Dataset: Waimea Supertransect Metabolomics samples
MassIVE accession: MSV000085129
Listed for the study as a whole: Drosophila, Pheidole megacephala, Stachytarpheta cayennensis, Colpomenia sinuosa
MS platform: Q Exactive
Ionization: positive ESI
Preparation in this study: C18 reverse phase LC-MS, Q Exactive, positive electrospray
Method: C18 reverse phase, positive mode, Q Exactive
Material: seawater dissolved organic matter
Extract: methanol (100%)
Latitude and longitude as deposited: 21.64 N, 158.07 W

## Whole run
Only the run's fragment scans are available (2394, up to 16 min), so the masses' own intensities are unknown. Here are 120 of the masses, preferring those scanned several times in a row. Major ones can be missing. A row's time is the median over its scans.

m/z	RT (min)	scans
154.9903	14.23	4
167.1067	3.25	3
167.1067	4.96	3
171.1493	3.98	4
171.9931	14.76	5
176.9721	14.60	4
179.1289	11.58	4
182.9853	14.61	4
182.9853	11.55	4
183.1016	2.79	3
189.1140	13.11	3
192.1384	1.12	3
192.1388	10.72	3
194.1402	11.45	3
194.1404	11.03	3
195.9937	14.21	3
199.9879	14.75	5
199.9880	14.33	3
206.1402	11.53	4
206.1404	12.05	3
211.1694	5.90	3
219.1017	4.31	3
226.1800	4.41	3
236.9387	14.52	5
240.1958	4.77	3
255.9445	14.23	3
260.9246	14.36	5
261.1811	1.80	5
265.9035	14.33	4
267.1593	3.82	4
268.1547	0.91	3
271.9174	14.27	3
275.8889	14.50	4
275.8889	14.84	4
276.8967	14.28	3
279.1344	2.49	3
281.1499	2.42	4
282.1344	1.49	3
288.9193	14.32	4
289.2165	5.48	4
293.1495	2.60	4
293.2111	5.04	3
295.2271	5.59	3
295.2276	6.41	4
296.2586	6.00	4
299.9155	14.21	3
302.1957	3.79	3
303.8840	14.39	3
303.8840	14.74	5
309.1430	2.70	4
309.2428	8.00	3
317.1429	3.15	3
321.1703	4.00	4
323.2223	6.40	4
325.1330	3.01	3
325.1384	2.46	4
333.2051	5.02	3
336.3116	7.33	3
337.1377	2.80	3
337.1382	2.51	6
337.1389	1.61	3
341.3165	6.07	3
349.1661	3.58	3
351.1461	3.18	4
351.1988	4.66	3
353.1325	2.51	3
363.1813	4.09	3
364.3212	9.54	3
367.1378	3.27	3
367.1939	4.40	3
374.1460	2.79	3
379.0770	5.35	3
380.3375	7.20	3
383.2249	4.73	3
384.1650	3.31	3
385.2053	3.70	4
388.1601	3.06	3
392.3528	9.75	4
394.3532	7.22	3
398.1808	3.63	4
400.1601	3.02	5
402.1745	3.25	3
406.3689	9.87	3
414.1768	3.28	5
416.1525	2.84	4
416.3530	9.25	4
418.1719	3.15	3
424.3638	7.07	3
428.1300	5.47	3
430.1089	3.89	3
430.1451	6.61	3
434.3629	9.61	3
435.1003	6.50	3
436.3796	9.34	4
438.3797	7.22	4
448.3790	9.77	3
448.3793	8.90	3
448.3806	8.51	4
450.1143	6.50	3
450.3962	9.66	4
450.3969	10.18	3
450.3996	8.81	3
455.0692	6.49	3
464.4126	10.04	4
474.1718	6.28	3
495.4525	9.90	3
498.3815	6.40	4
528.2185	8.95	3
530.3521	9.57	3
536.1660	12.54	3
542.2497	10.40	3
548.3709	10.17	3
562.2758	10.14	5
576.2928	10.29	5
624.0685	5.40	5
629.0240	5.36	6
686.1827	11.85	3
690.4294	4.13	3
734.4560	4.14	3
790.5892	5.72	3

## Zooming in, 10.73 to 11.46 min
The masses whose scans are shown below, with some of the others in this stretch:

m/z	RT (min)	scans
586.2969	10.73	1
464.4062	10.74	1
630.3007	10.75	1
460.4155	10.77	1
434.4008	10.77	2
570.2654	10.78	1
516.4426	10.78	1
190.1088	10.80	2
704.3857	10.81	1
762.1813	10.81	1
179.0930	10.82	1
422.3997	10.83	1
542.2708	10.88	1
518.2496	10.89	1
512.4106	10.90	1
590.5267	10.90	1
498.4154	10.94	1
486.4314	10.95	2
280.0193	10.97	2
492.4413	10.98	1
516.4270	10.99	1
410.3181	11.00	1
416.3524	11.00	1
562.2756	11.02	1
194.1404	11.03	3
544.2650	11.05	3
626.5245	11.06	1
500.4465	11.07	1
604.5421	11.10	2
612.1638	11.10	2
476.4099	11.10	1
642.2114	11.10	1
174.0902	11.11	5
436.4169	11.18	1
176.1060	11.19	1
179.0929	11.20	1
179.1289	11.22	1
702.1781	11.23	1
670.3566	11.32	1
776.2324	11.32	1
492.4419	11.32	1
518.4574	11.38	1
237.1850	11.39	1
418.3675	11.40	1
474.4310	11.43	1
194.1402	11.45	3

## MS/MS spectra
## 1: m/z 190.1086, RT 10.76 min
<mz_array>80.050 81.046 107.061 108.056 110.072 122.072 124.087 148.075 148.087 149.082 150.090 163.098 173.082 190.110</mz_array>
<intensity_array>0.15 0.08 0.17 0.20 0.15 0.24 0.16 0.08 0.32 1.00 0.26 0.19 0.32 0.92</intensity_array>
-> Composition C9H12N5+; not identified further.
Peak formulas, by exact mass: 80.050 C5H6N+; 81.046 C4H5N2+; 107.061 C6H7N2+; 108.056 C5H6N3+; 110.072 C5H8N3+; 122.072 C6H8N3+; 124.087 C6H10N3+; 148.087 C8H10N3+; 149.082 C7H9N4+; 150.090 C7H10N4+•; 173.082 C9H9N4+; 190.110 C9H12N5+ precursor

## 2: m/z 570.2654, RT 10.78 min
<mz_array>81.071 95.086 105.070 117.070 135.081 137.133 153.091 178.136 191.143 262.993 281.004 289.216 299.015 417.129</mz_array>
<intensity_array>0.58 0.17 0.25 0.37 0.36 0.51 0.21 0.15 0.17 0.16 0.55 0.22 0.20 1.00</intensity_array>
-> Low-mass fragments fit 137.133 C10H17+, 117.070 C9H9+, 105.070 C8H9+, 95.086 C7H11+, 81.071 C6H9+. Candidate ion formulas, none certain: C26H40N3O11+, score 0.12. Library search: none.

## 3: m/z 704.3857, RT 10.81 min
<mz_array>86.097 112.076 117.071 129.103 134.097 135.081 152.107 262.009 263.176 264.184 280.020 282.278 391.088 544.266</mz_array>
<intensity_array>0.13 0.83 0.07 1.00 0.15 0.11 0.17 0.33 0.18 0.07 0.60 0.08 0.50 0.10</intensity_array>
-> Low-mass fragments fit 134.097 C9H12N+, 129.103 C6H13N2O+, 117.071 C9H9+, 112.076 C6H10NO+, 86.097 C5H12N+. No formula scored well. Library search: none.

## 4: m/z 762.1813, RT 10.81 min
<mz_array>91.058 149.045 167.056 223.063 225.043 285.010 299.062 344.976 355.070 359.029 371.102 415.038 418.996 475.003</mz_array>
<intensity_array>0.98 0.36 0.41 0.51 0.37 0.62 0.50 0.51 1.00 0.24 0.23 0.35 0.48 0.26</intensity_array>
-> Likely siloxane background ion.

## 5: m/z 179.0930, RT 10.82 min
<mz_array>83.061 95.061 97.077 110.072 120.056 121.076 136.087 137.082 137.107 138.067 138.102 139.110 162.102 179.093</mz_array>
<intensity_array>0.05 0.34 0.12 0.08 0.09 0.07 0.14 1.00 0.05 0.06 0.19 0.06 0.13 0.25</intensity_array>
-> C8H11N4O+; most likely C8H10N4O as [M+H]+. No structure assigned.
Peak formulas, by exact mass: 83.061 C4H7N2+; 95.061 C5H7N2+; 97.077 C5H9N2+; 110.072 C5H8N3+; 120.056 C6H6N3+; 121.076 C7H9N2+; 136.087 C7H10N3+; 137.082 C6H9N4+; 138.067 C6H8N3O+; 179.093 C8H11N4O+ precursor

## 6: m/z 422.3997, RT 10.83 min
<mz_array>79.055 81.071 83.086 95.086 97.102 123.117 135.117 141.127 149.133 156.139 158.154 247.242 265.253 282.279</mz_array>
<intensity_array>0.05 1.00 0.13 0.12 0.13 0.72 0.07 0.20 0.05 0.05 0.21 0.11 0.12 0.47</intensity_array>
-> Ion formula probably C27H52NO2+.
Peak formulas, by exact mass: 79.055 C6H7+; 81.071 C6H9+; 83.086 C6H11+; 95.086 C7H11+; 97.102 C7H13+; 123.117 C9H15+; 135.117 C10H15+; 141.127 C9H17O+; 149.133 C11H17+; 156.139 C9H18NO+; 158.154 C9H20NO+; 247.242 C18H31+; 265.253 C18H33O+

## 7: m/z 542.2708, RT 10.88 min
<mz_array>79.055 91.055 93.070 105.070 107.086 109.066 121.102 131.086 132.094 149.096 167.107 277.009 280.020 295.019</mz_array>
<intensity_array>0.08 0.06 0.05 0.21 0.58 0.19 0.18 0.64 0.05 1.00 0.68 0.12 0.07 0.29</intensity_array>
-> Low-mass fragments fit 131.086 C10H11+, 121.102 C9H13+, 109.066 C7H9O+, 107.086 C8H11+, 105.070 C8H9+, 93.070 C7H9+, 91.055 C7H7+, 79.055 C6H7+. No formula scored well. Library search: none.

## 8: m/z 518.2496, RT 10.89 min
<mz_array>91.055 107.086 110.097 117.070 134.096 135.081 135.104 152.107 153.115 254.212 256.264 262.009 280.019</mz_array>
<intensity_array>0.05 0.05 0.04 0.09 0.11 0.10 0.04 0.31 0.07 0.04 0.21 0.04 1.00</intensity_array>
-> Low-mass fragments fit 134.096 C9H12N+, 117.070 C9H9+, 107.086 C8H11+. No formula scored well. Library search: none.

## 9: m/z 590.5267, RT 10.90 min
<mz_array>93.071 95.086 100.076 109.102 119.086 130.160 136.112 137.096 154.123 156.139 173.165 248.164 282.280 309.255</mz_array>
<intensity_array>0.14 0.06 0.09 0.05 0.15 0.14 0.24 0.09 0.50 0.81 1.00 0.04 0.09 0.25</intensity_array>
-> Low-mass fragments fit 136.112 C9H14N+, 130.160 C8H20N+, 119.086 C9H11+, 109.102 C8H13+, 100.076 C5H10NO+, 95.086 C7H11+, 93.071 C7H9+. Candidate ion formulas, none certain: C36H68N3O3+, score 0.12. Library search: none.

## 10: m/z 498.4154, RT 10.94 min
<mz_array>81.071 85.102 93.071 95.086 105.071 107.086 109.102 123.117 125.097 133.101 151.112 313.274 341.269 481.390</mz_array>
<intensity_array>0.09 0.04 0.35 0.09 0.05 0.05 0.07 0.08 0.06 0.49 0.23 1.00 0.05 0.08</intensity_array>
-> Ion formula probably C29H56NO5+.
Peak formulas, by exact mass: 81.071 C6H9+; 85.102 C6H13+; 93.071 C7H9+; 95.086 C7H11+; 105.071 C8H9+; 107.086 C8H11+; 109.102 C8H13+; 123.117 C9H15+; 125.097 C8H13O+; 133.101 C10H13+; 151.112 C10H15O+; 313.274 C19H37O3+; 341.269 C20H37O4+; 481.390 C29H53O5+

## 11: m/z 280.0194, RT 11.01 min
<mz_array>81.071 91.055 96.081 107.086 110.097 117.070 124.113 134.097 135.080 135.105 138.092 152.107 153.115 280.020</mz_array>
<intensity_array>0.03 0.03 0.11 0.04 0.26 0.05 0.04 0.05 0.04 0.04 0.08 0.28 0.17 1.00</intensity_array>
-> No formula scored well. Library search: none.

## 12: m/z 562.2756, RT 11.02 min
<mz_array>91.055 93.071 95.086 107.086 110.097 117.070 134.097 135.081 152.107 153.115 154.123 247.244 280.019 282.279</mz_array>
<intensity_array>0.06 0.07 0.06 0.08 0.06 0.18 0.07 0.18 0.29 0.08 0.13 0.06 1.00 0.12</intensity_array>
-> Low-mass fragments fit 134.097 C9H12N+, 117.070 C9H9+, 110.097 C7H12N+, 107.086 C8H11+, 95.086 C7H11+, 93.071 C7H9+, 91.055 C7H7+. No formula scored well. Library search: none.

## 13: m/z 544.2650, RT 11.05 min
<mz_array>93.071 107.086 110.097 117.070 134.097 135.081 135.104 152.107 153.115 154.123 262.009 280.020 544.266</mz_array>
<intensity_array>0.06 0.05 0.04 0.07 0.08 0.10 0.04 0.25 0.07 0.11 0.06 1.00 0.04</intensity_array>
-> Low-mass fragments fit 134.097 C9H12N+, 117.070 C9H9+, 93.071 C7H9+. Candidate ion formulas, none certain: C24H44NNaO9P+, score 0.08. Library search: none.

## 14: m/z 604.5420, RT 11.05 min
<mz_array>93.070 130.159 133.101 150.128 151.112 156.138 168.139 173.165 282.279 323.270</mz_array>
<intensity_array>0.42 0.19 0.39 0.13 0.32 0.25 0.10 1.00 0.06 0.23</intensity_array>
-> Low-mass fragments fit 150.128 C10H16N+, 133.101 C10H13+, 130.159 C8H20N+, 93.070 C7H9+. Candidate ion formulas, none certain: C37H70N3O3+, score 0.13. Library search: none.

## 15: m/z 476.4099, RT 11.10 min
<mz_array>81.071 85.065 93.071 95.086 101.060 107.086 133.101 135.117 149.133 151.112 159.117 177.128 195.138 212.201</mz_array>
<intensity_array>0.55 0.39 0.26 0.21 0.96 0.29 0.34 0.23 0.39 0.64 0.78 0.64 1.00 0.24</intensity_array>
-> Ion formula probably C30H54NO3+.
Peak formulas, by exact mass: 81.071 C6H9+; 85.065 C5H9O+; 93.071 C7H9+; 95.086 C7H11+; 101.060 C5H9O2+; 107.086 C8H11+; 133.101 C10H13+; 135.117 C10H15+; 149.133 C11H17+; 151.112 C10H15O+; 159.117 C12H15+; 177.128 C12H17O+; 195.138 C12H19O2+; 212.201 C13H26NO+

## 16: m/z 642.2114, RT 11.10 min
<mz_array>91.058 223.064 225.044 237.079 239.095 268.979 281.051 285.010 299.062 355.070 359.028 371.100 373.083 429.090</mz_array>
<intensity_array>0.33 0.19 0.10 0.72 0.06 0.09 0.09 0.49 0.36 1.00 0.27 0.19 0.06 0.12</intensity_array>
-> Likely siloxane background ion.

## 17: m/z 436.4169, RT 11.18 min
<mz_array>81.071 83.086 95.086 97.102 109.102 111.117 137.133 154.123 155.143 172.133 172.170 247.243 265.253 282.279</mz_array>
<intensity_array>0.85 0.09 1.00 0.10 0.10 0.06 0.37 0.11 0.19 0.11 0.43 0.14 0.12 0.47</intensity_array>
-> Tentatively the lipid NAE 26:2 (C28H53NO2, [M+H]+).
Peak formulas, by exact mass: 81.071 C6H9+; 83.086 C6H11+; 95.086 C7H11+; 97.102 C7H13+; 109.102 C8H13+; 111.117 C8H15+; 137.133 C10H17+; 154.123 C9H16NO+; 155.143 C10H19O+; 172.133 C9H18NO2+; 172.170 C10H22NO+; 247.243 C18H31+; 265.253 C18H33O+; 282.279 C18H36NO+

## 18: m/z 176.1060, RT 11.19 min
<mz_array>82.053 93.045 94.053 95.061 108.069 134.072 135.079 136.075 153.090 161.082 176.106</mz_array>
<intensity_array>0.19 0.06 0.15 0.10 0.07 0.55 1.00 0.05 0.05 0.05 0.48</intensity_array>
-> Low-mass fragments fit 134.072 C7H8N3+. No formula scored well. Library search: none.

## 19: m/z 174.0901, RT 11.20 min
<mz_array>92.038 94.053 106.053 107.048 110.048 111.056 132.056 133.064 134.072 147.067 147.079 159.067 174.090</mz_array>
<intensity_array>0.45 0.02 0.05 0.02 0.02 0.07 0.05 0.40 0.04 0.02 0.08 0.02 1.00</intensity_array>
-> Precursor loses HCN to 147.079. Low-mass fragments fit 134.072 C7H8N3+, 132.056 C7H6N3+. No formula scored well. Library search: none.

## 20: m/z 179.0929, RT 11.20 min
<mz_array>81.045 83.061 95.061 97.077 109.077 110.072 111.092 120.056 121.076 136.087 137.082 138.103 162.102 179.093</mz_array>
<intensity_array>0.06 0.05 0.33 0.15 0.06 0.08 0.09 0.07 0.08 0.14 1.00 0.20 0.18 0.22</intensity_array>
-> C8H11N4O+; most likely C8H10N4O as [M+H]+. No structure assigned.
Peak formulas, by exact mass: 81.045 C4H5N2+; 83.061 C4H7N2+; 95.061 C5H7N2+; 97.077 C5H9N2+; 109.077 C6H9N2+; 110.072 C5H8N3+; 111.092 C6H11N2+; 120.056 C6H6N3+; 121.076 C7H9N2+; 136.087 C7H10N3+; 137.082 C6H9N4+; 179.093 C8H11N4O+ precursor

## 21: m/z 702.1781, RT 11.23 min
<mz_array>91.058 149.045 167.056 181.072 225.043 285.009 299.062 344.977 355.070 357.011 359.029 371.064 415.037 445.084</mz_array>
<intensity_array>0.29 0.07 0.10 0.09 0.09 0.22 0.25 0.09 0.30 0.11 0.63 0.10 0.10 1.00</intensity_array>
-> Likely siloxane background ion.

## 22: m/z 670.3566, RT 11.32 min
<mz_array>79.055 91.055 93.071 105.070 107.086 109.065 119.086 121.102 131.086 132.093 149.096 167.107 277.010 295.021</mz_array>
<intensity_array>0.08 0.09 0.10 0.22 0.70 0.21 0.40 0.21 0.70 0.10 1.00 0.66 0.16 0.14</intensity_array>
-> Low-mass fragments fit 131.086 C10H11+, 121.102 C9H13+, 119.086 C9H11+, 109.065 C7H9O+, 107.086 C8H11+, 105.070 C8H9+, 93.071 C7H9+, 91.055 C7H7+, 79.055 C6H7+. Candidate ion formulas, none certain: C30H57NO13P+, score 0.32. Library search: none.

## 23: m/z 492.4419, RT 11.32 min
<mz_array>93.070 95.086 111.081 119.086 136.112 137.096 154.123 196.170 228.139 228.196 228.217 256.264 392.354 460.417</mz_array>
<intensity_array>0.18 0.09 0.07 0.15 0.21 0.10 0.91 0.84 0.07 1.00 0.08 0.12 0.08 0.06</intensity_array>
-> Ion formula probably C31H58NO3+.
Peak formulas, by exact mass: 93.070 C7H9+; 95.086 C7H11+; 111.081 C7H11O+; 119.086 C9H11+; 136.112 C9H14N+; 137.096 C9H13O+; 154.123 C9H16NO+; 196.170 C12H22NO+; 228.196 C13H26NO2+; 256.264 C16H34NO+; 392.354 C25H46NO2+; 460.417 C30H54NO2+

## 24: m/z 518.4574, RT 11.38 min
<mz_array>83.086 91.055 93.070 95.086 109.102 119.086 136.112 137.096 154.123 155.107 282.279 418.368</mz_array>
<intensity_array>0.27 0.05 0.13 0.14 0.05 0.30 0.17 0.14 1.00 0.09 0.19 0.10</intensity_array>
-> Composition C33H60NO3+; not identified further.
Peak formulas, by exact mass: 83.086 C6H11+; 91.055 C7H7+; 93.070 C7H9+; 95.086 C7H11+; 109.102 C8H13+; 119.086 C9H11+; 136.112 C9H14N+; 137.096 C9H13O+; 154.123 C9H16NO+; 155.107 C9H15O2+; 282.279 C18H36NO+; 418.368 C27H48NO2+

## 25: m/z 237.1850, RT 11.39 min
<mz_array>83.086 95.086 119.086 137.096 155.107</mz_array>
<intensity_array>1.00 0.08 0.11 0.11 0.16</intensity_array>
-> Composition C15H25O2+; not identified further.
Peak formulas, by exact mass: 83.086 C6H11+; 95.086 C7H11+; 119.086 C9H11+; 137.096 C9H13O+; 155.107 C9H15O2+

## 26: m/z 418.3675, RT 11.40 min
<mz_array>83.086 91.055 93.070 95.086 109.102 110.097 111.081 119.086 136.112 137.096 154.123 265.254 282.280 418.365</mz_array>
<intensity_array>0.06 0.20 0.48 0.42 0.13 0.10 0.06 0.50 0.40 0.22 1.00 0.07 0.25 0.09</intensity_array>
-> Ion formula probably C27H48NO2+.
Peak formulas, by exact mass: 83.086 C6H11+; 91.055 C7H7+; 93.070 C7H9+; 95.086 C7H11+; 109.102 C8H13+; 110.097 C7H12N+; 111.081 C7H11O+; 119.086 C9H11+; 136.112 C9H14N+; 137.096 C9H13O+; 154.123 C9H16NO+; 265.254 C18H33O+; 282.280 C18H36NO+; 418.365 C27H48NO2+ precursor

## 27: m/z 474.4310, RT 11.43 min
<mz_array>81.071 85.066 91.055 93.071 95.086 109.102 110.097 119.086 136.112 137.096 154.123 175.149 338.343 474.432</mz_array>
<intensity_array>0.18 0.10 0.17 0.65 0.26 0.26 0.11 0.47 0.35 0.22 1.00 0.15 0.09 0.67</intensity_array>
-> Ion formula probably C31H56NO2+.
Peak formulas, by exact mass: 81.071 C6H9+; 85.066 C5H9O+; 91.055 C7H7+; 93.071 C7H9+; 95.086 C7H11+; 109.102 C8H13+; 110.097 C7H12N+; 119.086 C9H11+; 136.112 C9H14N+; 137.096 C9H13O+; 154.123 C9H16NO+; 175.149 C13H19+; 338.343 C22H44NO+; 474.432 C31H56NO2+ precursor

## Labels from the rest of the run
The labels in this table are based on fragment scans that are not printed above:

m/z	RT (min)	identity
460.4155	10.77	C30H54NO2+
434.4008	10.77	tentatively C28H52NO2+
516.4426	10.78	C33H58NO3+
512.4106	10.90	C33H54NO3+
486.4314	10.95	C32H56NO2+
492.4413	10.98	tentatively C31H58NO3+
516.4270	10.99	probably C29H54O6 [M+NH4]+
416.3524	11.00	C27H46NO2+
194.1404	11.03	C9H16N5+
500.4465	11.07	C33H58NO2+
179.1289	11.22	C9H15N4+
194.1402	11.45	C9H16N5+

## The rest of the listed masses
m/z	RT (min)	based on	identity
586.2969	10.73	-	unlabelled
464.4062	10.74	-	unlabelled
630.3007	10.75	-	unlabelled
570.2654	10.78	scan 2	unlabelled
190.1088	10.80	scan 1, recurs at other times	C9H12N5+ (perhaps background, or a peak's tail)
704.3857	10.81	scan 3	unlabelled
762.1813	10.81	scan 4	probably a siloxane background ion
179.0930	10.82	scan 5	probably C8H10N4O [M+H]+
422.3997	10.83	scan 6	tentatively C27H52NO2+
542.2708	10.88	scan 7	unlabelled
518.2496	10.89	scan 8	unlabelled
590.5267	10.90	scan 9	unlabelled
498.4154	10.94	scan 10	tentatively C29H56NO5+
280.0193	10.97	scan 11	unlabelled
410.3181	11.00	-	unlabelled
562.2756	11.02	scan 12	unlabelled
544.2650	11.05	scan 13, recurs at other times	unlabelled (perhaps background, or a peak's tail)
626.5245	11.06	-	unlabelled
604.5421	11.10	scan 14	unlabelled
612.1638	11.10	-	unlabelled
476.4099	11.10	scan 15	tentatively C30H54NO3+
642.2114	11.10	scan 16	probably a siloxane background ion
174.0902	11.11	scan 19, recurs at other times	unlabelled (perhaps background, or a peak's tail)
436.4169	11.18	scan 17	tentatively NAE 26:2, C28H53NO2 [M+H]+
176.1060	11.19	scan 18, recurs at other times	unlabelled (perhaps background, or a peak's tail)
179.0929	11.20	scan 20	probably C8H10N4O [M+H]+
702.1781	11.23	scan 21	probably a siloxane background ion
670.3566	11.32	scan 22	unlabelled
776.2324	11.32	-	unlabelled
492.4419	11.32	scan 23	tentatively C31H58NO3+
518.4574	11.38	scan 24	C33H60NO3+
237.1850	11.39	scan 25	C15H25O2+
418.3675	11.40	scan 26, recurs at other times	tentatively C27H48NO2+ (perhaps background, or a peak's tail)
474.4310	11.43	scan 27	tentatively C31H56NO2+